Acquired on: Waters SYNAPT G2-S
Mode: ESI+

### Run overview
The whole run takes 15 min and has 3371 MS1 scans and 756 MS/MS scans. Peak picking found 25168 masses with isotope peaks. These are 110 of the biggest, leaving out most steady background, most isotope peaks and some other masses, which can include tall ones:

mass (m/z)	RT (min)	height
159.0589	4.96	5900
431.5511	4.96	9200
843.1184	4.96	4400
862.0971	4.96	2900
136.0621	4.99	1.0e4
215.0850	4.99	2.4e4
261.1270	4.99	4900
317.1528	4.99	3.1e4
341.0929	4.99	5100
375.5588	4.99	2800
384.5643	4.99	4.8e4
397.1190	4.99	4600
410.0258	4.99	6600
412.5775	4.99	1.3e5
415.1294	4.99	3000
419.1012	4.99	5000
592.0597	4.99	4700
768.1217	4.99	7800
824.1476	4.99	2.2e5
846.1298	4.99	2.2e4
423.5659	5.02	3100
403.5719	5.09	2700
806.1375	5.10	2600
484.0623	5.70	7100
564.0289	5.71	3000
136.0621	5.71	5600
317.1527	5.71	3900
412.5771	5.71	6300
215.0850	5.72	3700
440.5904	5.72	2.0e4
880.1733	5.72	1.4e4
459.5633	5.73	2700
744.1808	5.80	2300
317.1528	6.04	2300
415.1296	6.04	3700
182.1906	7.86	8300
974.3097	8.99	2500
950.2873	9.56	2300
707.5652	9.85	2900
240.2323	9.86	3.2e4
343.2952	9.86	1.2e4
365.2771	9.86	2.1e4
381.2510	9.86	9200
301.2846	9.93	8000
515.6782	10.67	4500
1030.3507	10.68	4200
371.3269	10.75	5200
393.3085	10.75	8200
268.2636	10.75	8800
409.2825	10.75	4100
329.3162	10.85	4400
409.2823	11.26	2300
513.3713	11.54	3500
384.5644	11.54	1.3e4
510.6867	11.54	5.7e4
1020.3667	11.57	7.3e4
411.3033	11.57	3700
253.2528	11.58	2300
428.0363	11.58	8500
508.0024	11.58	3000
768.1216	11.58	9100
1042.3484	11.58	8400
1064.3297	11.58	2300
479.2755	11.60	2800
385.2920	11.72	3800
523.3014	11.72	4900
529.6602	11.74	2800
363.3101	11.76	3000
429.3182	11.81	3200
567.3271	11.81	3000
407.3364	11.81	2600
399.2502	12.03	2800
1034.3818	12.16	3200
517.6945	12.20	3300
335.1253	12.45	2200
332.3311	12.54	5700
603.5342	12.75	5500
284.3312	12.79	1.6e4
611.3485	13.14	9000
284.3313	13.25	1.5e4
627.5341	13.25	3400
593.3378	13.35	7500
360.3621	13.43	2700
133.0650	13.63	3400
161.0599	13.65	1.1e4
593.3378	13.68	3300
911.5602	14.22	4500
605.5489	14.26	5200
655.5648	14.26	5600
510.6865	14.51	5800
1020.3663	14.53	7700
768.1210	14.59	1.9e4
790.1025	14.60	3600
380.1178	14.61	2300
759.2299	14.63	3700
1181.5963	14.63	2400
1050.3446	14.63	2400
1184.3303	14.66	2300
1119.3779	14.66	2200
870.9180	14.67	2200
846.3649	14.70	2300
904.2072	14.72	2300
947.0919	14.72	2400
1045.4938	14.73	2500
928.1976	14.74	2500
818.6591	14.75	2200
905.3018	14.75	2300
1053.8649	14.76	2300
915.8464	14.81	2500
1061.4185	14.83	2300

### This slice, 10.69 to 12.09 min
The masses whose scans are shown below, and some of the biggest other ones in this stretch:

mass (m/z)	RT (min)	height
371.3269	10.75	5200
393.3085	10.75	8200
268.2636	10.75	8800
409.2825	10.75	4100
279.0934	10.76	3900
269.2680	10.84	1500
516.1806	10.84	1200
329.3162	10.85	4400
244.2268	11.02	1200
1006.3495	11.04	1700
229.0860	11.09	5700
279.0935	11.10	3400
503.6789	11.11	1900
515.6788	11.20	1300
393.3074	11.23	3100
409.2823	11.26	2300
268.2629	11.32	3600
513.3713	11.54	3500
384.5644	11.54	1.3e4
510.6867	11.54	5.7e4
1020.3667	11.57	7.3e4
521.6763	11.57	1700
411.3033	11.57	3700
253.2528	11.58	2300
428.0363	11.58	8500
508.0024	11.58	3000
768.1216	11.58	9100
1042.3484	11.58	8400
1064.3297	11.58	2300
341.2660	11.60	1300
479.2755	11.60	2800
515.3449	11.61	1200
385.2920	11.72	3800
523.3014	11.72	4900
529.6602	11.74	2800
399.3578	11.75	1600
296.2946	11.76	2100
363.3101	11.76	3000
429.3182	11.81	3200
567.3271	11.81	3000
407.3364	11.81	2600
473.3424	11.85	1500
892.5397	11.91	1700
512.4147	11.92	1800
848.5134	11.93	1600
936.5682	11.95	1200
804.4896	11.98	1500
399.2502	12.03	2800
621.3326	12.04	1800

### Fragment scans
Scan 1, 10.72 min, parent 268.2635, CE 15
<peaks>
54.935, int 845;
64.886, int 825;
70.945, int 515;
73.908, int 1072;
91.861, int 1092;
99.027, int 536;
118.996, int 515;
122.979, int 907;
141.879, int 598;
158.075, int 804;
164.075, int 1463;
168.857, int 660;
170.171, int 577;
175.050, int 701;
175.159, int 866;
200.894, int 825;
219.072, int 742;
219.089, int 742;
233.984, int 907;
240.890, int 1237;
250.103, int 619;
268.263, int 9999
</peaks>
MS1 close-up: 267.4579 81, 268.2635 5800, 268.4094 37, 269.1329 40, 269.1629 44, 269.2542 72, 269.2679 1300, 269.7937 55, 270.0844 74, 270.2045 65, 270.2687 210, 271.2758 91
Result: Best ion formula, uncertain: C17H34NO+. A better scan would help confirm this.

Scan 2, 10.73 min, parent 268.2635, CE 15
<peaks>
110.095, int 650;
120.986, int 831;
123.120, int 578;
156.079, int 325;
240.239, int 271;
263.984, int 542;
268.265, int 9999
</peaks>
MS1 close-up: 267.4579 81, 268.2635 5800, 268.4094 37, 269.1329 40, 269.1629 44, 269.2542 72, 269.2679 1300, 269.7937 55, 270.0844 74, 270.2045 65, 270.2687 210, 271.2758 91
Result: Best ion formula, uncertain: C17H34NO+. A better scan would help confirm this.

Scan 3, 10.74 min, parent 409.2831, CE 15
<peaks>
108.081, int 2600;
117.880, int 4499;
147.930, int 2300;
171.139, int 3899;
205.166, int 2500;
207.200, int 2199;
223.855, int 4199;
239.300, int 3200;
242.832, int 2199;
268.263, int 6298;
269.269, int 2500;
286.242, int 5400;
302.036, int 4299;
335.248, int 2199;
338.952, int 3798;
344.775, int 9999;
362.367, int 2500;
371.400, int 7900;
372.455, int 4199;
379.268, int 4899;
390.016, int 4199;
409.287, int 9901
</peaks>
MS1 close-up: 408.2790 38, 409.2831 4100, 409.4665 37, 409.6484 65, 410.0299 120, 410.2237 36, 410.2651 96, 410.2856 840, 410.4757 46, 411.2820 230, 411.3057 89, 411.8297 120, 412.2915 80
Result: Losses from the precursor: C2H8NO4P to 268.263.

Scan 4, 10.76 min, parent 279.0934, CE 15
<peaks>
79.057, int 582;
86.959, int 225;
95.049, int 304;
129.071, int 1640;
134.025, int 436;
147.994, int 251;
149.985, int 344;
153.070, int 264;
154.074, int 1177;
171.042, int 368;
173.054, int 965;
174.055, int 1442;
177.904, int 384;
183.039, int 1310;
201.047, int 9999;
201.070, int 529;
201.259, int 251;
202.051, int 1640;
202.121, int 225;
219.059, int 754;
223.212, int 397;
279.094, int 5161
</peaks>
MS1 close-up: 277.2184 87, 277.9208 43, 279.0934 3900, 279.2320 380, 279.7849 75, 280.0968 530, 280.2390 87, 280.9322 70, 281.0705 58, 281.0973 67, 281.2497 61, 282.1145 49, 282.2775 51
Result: C18H15OP, seen as [M+H]+; assigned to Triphenylphosphine oxide, O=P(c1ccccc1)(c1ccccc1)c1ccccc1. Estimated probability 0.93. Class: Benzene and substituted derivatives. A better scan would help confirm this.
Peaks:
- 201.047 = C12H10OP+ (C6H6 lost)
- 279.094 = C18H16OP+ (precursor)
Structure candidates for C18H15OP [M+H]+, most likely first:
- 93% Triphenylphosphine oxide, O=P(c1ccccc1)(c1ccccc1)c1ccccc1
- 7% none of these

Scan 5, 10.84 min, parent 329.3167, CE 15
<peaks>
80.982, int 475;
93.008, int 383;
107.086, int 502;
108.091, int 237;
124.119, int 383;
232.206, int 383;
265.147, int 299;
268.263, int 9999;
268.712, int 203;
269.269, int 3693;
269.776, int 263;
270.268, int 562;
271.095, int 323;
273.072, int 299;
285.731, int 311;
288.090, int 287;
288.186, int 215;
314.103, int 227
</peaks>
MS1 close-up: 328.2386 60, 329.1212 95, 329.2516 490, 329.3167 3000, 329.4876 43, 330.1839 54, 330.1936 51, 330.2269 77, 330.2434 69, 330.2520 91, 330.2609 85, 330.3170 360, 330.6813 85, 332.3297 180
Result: Likely N,N-dimethyl-3-(tetradecanoylamino)propan-1-amine oxide, CCCCCCCCCCCCCC(=O)NCCC[N+](C)(C)[O-] or a close isomer (C19H40N2O2, [M+H]+). Estimated probability 0.79. Class: Fatty Acyls.
Peaks:
- 107.086 = C8H11+
- 268.263 = C17H34NO+ (C2H7NO lost)

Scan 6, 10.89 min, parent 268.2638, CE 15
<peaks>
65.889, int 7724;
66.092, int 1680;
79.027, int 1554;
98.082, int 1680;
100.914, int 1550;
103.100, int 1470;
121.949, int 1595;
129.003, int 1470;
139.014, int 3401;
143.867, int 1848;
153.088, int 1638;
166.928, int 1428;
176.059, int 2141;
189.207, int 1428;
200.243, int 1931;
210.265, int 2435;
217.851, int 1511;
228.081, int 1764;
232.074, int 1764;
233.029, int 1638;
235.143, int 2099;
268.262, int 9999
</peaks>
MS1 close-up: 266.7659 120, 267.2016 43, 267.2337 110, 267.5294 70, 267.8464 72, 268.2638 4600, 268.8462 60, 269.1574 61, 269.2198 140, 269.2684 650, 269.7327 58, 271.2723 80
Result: Best ion formula, uncertain: C17H34NO+. A better scan would help confirm this. Some main peaks are unassigned, so the spectrum may be mixed.

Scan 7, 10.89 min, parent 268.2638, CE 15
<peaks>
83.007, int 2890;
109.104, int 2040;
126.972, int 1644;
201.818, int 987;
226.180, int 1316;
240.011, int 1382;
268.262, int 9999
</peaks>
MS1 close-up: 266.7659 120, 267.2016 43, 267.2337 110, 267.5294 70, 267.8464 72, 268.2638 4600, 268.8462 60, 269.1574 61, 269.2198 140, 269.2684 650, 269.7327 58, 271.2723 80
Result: Best ion formula, uncertain: C17H34NO+. A better scan would help confirm this.

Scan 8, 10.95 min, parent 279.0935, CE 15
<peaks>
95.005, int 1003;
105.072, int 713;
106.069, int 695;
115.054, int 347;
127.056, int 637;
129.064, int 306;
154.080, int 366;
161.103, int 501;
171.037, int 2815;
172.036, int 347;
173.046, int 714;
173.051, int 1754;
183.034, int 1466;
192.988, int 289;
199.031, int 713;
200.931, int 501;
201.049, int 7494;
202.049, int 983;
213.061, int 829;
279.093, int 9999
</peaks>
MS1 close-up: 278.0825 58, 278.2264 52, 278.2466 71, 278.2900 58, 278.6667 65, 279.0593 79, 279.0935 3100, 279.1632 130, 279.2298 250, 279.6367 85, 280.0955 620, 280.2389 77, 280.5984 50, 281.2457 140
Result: Ion formula C18H16OP+; adduct and structure open. A better scan would help confirm this.

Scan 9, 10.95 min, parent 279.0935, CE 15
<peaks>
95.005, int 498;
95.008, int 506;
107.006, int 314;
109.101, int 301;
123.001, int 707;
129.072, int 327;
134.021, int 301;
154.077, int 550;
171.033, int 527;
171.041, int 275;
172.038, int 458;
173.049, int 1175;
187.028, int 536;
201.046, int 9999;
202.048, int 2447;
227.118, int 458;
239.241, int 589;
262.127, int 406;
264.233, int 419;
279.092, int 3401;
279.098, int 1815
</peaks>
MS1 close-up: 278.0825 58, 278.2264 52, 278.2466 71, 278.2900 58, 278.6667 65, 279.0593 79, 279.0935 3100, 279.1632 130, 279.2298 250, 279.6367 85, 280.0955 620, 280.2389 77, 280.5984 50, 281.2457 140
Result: C18H15OP, seen as [M+H]+; assigned to Triphenylphosphine oxide, O=P(c1ccccc1)(c1ccccc1)c1ccccc1. Estimated probability 0.93. Class: Benzene and substituted derivatives. A better scan would help confirm this.
Peaks:
- 187.028 = C11H8OP+ (C7H8 lost)
- 201.046 = C12H10OP+ (C6H6 lost)
- 279.092 = C18H16OP+ (precursor)
Structure candidates for C18H15OP [M+H]+, most likely first:
- 93% Triphenylphosphine oxide, O=P(c1ccccc1)(c1ccccc1)c1ccccc1
- 7% none of these

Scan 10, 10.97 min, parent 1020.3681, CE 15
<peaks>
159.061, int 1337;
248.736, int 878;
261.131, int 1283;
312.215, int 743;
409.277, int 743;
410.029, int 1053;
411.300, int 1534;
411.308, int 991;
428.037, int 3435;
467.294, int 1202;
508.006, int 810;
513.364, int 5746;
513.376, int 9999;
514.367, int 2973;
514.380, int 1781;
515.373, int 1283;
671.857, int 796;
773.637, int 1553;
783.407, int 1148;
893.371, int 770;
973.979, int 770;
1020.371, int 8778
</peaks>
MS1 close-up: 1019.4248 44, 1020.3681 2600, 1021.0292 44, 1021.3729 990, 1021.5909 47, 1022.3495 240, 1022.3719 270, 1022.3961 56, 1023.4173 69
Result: Likely formula C38H68N7O17P3S ([M+H]+, ion C38H69N7O17P3S+). Estimated probability 0.75.
Structure candidates for C38H68N7O17P3S [M+H]+, most likely first:
- 14% 2-methylhexadecanoyl-CoA, CCCCCCCCCCCCCCC(C)C(=O)SCCNC(=O)CCNC(=O)C(O)C(C)(C)COP(=O)(O)OP(=O)(O)OCC1OC(n2cnc3c(N)ncnc32)C(O)C1OP(=O)(O)O
- 14% 3-methylpalmitoyl-CoA, CCCCCCCCCCCCCC(C)CC(=O)SCCNC(=O)CCNC(=O)C(O)C(C)(C)COP(=O)(O)OP(=O)(O)OCC1OC(n2cnc3c(N)ncnc32)C(O)C1OP(=O)(O)O
- 10% isoheptadecanoyl-coA, CC(C)CCCCCCCCCCCCCC(=O)SCCNC(=O)CCNC(=O)C(O)C(C)(C)COP(=O)(O)OP(=O)(O)OCC1OC(n2cnc3c(N)ncnc32)C(O)C1OP(=O)(O)O
- 10% heptadecanoyl-CoA, CCCCCCCCCCCCCCCCC(=O)SCCNC(=O)CCNC(=O)C(O)C(C)(C)COP(=O)(O)OP(=O)(O)OCC1OC(n2cnc3c(N)ncnc32)C(O)C1OP(=O)(O)O
- 8% CCCCCCCCCCCCCCCC(=O)CSCCNC(=O)CCNC(=O)C(O)C(C)(C)COP(=O)(O)OP(=O)(O)OCC1OC(n2cnc3c(N)ncnc32)C(O)C1OP(=O)(O)O
- 44% none of these

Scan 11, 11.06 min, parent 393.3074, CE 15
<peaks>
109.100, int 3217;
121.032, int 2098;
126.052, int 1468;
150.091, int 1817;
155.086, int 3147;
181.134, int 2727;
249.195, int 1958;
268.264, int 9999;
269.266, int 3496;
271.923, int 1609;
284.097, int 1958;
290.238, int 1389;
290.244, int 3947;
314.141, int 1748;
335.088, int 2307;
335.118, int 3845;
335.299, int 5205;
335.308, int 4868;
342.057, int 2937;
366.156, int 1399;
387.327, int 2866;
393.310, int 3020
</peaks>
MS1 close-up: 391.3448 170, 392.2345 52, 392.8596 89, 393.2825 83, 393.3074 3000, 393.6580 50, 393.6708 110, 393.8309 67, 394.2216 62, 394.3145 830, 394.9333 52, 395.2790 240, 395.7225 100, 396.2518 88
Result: Likely Myristamidopropyl betaine, CCCCCCCCCCCCCC(=O)NCCC[N+](C)(C)CC(=O)[O-] or a close isomer (C21H42N2O3, [M+Na]+). Estimated probability 0.81.
Peaks:
- 126.052 = C4H9NNaO2+
- 150.091 = C9H12NO+
- 155.086 = C12H11+
- 181.134 = C10H17N2O+
- 249.195 = C13H26N2NaO+ (C8H16O2 lost)
- 268.264 = C17H34NO+ (C4H8NNaO2 lost)
- 335.299 = C19H40N2NaO+ (C2H2O2 lost)
- 335.308 = C21H39N2O+
- 393.310 = C21H42N2NaO3+ (precursor)

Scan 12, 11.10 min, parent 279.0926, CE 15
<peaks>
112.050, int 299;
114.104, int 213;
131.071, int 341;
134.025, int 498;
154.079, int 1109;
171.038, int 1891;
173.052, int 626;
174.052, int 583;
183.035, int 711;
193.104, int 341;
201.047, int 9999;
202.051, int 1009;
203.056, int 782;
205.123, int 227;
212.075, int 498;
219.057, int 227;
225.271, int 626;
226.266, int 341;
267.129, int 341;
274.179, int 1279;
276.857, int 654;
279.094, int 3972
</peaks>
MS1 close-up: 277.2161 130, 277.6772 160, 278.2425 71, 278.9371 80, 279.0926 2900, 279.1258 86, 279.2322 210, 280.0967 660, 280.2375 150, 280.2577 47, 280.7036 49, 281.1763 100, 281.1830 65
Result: Tentatively Triphenylphosphine oxide, O=P(c1ccccc1)(c1ccccc1)c1ccccc1 (C18H15OP, [M+H]+). Estimated probability 0.58. Class: Benzene and substituted derivatives. A better scan would help confirm this.
Peaks:
- 201.047 = C12H10OP+ (C6H6 lost)
- 279.094 = C18H16OP+ (precursor)
Structure candidates for C18H15OP [M+H]+, most likely first:
- 58% Triphenylphosphine oxide, O=P(c1ccccc1)(c1ccccc1)c1ccccc1
- 42% none of these

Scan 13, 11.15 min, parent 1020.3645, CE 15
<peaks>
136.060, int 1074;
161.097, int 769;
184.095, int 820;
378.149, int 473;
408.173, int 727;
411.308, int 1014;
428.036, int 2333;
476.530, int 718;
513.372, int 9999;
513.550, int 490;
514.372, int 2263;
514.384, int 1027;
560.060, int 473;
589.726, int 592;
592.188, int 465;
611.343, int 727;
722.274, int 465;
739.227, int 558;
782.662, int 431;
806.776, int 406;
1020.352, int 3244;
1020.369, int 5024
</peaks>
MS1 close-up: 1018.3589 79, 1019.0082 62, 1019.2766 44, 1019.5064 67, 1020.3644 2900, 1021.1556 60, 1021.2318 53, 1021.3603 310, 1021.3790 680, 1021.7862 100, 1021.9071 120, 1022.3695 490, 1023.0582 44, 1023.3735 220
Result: Likely formula C38H68N7O17P3S ([M+H]+, ion C38H69N7O17P3S+). Estimated probability 0.75. Class: Fatty Acyls.
Peaks:
- 161.097 = C11H13O+
- 1020.352 = C38H69N7O17P3S+ (precursor)
- 1020.369 = C38H69N7O17P3S+ (precursor)
Structure candidates for C38H68N7O17P3S [M+H]+, most likely first:
- 19% heptadecanoyl-CoA, CCCCCCCCCCCCCCCCC(=O)SCCNC(=O)CCNC(=O)C(O)C(C)(C)COP(=O)(O)OP(=O)(O)OCC1OC(n2cnc3c(N)ncnc32)C(O)C1OP(=O)(O)O
- 15% 2-methylhexadecanoyl-CoA, CCCCCCCCCCCCCCC(C)C(=O)SCCNC(=O)CCNC(=O)C(O)C(C)(C)COP(=O)(O)OP(=O)(O)OCC1OC(n2cnc3c(N)ncnc32)C(O)C1OP(=O)(O)O
- 10% isoheptadecanoyl-coA, CC(C)CCCCCCCCCCCCCC(=O)SCCNC(=O)CCNC(=O)C(O)C(C)(C)COP(=O)(O)OP(=O)(O)OCC1OC(n2cnc3c(N)ncnc32)C(O)C1OP(=O)(O)O
- 6% CCCCCCCCCCCCCCCC(=O)CSCCNC(=O)CCNC(=O)C(O)C(C)(C)COP(=O)(O)OP(=O)(O)OCC1OC(n2cnc3c(N)ncnc32)C(O)C1OP(=O)(O)O
- 6% 3-methylpalmitoyl-CoA, CCCCCCCCCCCCCC(C)CC(=O)SCCNC(=O)CCNC(=O)C(O)C(C)(C)COP(=O)(O)OP(=O)(O)OCC1OC(n2cnc3c(N)ncnc32)C(O)C1OP(=O)(O)O
- 44% none of these

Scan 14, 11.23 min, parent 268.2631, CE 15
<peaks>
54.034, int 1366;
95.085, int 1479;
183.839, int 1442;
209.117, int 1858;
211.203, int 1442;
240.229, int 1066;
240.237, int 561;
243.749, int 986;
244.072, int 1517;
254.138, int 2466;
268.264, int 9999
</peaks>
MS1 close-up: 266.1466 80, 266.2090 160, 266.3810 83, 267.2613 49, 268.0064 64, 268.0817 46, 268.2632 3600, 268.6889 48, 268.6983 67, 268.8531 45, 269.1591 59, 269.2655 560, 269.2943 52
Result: Losses from the precursor: C2H4 to 240.229.

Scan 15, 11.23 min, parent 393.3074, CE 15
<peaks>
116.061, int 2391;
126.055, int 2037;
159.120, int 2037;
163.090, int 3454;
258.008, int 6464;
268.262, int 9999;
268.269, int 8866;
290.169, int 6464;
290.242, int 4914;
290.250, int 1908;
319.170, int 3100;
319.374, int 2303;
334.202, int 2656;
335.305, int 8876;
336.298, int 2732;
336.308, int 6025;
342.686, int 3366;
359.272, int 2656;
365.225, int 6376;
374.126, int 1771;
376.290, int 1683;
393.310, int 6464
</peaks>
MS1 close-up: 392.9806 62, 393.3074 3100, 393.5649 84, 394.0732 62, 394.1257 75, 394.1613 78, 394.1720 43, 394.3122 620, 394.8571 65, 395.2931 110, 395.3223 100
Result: Best ion formula, uncertain: C21H42N2NaO3+. This ion alone may not settle the call.

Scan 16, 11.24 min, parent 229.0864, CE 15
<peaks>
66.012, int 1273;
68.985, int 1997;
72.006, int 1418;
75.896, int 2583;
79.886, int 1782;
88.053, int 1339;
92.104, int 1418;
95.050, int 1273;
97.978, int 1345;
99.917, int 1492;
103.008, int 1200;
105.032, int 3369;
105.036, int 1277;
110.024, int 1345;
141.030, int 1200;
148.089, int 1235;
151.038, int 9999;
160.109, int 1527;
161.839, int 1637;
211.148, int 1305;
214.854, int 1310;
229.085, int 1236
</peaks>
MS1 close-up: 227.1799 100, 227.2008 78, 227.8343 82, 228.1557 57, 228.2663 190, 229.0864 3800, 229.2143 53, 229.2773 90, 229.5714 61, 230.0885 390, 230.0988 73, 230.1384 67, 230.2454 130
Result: Tentatively oxybenzone, COc1ccc(C(=O)c2ccccc2)c(O)c1 or a related isomer (C14H12O3, [M+H]+). Some main peaks are unassigned, so the spectrum may be mixed.

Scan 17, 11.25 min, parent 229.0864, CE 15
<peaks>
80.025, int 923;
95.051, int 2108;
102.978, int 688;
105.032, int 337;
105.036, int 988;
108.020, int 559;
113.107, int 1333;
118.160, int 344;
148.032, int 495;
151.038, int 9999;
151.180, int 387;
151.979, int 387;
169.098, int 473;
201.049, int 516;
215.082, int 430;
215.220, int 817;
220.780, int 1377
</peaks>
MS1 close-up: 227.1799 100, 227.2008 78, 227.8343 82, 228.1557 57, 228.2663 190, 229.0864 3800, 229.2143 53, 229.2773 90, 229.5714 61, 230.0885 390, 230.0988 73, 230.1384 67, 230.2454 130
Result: Likely formula C14H12O3 ([M+H]+, ion C14H13O3+). Estimated probability 0.87. Class: Benzene and substituted derivatives.
Peaks:
- 95.051 = C6H7O+ (C8H6O2 lost)
- 151.038 = C8H7O3+ (C6H6 lost)
Structure candidates for C14H12O3 [M+H]+, most likely first:
- 34% oxybenzone, COc1ccc(C(=O)c2ccccc2)c(O)c1
- 12% Salicylic acid p-tolyl ester, Cc1ccc(OC(=O)c2ccccc2O)cc1
- 54% none of these

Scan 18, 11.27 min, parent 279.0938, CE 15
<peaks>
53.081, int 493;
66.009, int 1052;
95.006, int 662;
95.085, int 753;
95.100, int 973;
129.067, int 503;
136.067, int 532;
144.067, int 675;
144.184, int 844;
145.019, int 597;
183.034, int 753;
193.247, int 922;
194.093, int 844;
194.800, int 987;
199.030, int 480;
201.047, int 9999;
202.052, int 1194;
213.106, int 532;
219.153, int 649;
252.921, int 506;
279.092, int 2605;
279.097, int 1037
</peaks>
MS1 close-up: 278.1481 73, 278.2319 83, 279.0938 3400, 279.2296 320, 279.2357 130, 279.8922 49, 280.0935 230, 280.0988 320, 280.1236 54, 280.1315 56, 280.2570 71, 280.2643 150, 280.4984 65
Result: Tentatively Triphenylphosphine oxide, O=P(c1ccccc1)(c1ccccc1)c1ccccc1 (C18H15OP, [M+H]+). Estimated probability 0.61. Class: Benzene and substituted derivatives.
Peaks:
- 199.030 = C12H8OP+ (C6H8 lost)
- 201.047 = C12H10OP+ (C6H6 lost)
- 279.092 = C18H16OP+ (precursor)
Structure candidates for C18H15OP [M+H]+, most likely first:
- 61% Triphenylphosphine oxide, O=P(c1ccccc1)(c1ccccc1)c1ccccc1
- 39% none of these

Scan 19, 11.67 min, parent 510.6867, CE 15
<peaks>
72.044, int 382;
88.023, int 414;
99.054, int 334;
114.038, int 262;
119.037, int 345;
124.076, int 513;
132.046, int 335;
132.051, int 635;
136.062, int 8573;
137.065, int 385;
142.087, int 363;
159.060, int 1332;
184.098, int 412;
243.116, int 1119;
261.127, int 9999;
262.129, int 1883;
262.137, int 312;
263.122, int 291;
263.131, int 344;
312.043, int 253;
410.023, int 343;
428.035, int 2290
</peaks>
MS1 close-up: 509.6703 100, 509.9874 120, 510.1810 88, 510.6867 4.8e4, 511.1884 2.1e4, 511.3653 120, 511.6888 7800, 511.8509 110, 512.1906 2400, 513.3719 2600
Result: Likely multiply charged ion. This ion alone may not settle the call. Estimated probability 0.90.

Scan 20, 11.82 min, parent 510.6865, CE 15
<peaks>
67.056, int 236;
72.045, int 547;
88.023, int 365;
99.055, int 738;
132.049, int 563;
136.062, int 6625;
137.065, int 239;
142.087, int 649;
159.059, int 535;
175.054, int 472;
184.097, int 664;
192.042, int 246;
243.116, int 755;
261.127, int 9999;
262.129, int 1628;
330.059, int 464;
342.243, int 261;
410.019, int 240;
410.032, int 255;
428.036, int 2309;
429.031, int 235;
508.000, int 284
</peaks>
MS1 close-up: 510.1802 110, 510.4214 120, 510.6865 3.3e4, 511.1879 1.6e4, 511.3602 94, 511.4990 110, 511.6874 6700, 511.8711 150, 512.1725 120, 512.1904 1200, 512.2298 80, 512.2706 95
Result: No annotation.

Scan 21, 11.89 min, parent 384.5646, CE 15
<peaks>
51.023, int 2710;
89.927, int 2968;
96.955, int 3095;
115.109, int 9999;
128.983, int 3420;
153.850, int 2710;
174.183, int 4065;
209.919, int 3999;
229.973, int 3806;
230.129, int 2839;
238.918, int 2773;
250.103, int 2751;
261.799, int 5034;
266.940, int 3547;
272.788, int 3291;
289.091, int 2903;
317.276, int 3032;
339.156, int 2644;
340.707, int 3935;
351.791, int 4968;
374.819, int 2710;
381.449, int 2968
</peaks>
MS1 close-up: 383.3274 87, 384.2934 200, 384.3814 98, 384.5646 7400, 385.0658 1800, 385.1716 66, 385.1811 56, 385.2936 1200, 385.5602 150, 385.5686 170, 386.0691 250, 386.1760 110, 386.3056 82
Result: Unassigned.

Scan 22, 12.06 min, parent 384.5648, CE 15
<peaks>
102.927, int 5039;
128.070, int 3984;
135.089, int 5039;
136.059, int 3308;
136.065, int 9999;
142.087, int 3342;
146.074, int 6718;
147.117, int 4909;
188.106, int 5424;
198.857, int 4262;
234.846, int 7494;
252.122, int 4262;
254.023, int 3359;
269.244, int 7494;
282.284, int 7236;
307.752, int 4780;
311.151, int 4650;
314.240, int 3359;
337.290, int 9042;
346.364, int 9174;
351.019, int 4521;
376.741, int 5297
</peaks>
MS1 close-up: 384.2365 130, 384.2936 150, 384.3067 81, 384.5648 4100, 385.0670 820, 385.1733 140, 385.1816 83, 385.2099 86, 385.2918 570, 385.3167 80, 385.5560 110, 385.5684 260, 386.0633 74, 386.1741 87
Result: Unassigned.

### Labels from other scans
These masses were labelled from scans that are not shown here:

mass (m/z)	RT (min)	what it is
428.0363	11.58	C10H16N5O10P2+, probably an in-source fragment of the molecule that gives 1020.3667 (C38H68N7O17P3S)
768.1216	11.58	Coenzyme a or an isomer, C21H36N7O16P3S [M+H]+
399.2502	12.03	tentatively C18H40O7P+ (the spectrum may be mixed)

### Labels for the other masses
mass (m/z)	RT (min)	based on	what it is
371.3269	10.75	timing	probably [M+H]+ of the molecule that gives 393.3085 (likely Myristamidopropyl betaine or an isomer), usually a lab contaminant
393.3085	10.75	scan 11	likely Myristamidopropyl betaine or an isomer, C21H42N2O3 [M+Na]+, usually a lab contaminant
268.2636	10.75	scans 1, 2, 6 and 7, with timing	C17H34NO+, probably an in-source fragment of the molecule that gives 393.3085 (likely Myristamidopropyl betaine or an isomer), usually a lab contaminant
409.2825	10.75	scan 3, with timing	probably [M+K]+ of the molecule that gives 393.3085 (likely Myristamidopropyl betaine or an isomer), usually a lab contaminant
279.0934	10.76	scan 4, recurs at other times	likely Triphenylphosphine oxide, C18H15OP [M+H]+, usually a lab contaminant (perhaps background, or a peak's tail)
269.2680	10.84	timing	probably an in-source fragment of the molecule that gives 329.3162 (C19H40N2O2), usually a lab contaminant
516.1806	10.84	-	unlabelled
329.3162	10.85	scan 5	likely N,N-dimethyl-3-(tetradecanoylamino)propan-1-amine oxide or an isomer, C19H40N2O2 [M+H]+, usually a lab contaminant
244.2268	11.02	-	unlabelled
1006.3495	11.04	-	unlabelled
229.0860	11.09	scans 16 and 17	tentatively oxybenzone or an isomer, C14H12O3 [M+H]+ (the spectrum may be mixed)
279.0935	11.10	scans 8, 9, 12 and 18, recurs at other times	likely Triphenylphosphine oxide, C18H15OP [M+H]+, usually a lab contaminant (perhaps background, or a peak's tail)
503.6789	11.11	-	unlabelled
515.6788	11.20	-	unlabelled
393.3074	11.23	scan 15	tentatively C21H42N2NaO3+
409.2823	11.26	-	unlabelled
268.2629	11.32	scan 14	unlabelled
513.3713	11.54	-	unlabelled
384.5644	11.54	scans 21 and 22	unlabelled
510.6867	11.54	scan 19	probably a multiply charged ion
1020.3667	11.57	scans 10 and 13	probably C38H68N7O17P3S [M+H]+
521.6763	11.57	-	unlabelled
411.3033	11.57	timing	probably an in-source fragment of the molecule that gives 1020.3667 (C38H68N7O17P3S)
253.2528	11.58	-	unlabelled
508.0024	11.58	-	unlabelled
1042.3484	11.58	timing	probably [M+Na]+ of the molecule that gives 1020.3667 (C38H68N7O17P3S)
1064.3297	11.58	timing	probably [M+2Na-H]+ of the molecule that gives 1020.3667 (C38H68N7O17P3S)
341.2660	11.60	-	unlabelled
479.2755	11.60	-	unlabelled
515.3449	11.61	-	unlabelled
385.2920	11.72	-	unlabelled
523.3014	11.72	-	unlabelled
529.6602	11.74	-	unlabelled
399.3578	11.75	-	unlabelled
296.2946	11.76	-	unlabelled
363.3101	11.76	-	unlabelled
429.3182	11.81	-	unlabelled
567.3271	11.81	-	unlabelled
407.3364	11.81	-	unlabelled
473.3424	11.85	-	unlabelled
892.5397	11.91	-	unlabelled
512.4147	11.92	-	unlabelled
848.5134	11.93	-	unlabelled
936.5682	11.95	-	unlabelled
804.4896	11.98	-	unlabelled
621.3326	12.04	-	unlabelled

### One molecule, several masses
- At 10.75 min, 4 masses probably come from one molecule, likely Myristamidopropyl betaine or an isomer (C21H42N2O3), usually a lab contaminant: 393.3085 [M+Na]+, 371.3269 [M+H]+, 409.2825 [M+K]+ and 268.2636 fragment.
- At 10.85 min, 2 masses probably come from one molecule, likely N,N-dimethyl-3-(tetradecanoylamino)propan-1-amine oxide or an isomer (C19H40N2O2), usually a lab contaminant: 329.3162 [M+H]+ and 269.2680 fragment.
- At 11.57 min, 5 masses probably come from one molecule, C38H68N7O17P3S: 1020.3667 [M+H]+, 1042.3484 [M+Na]+, 1064.3297 [M+2Na-H]+, 411.3033 fragment and 428.0363 fragment.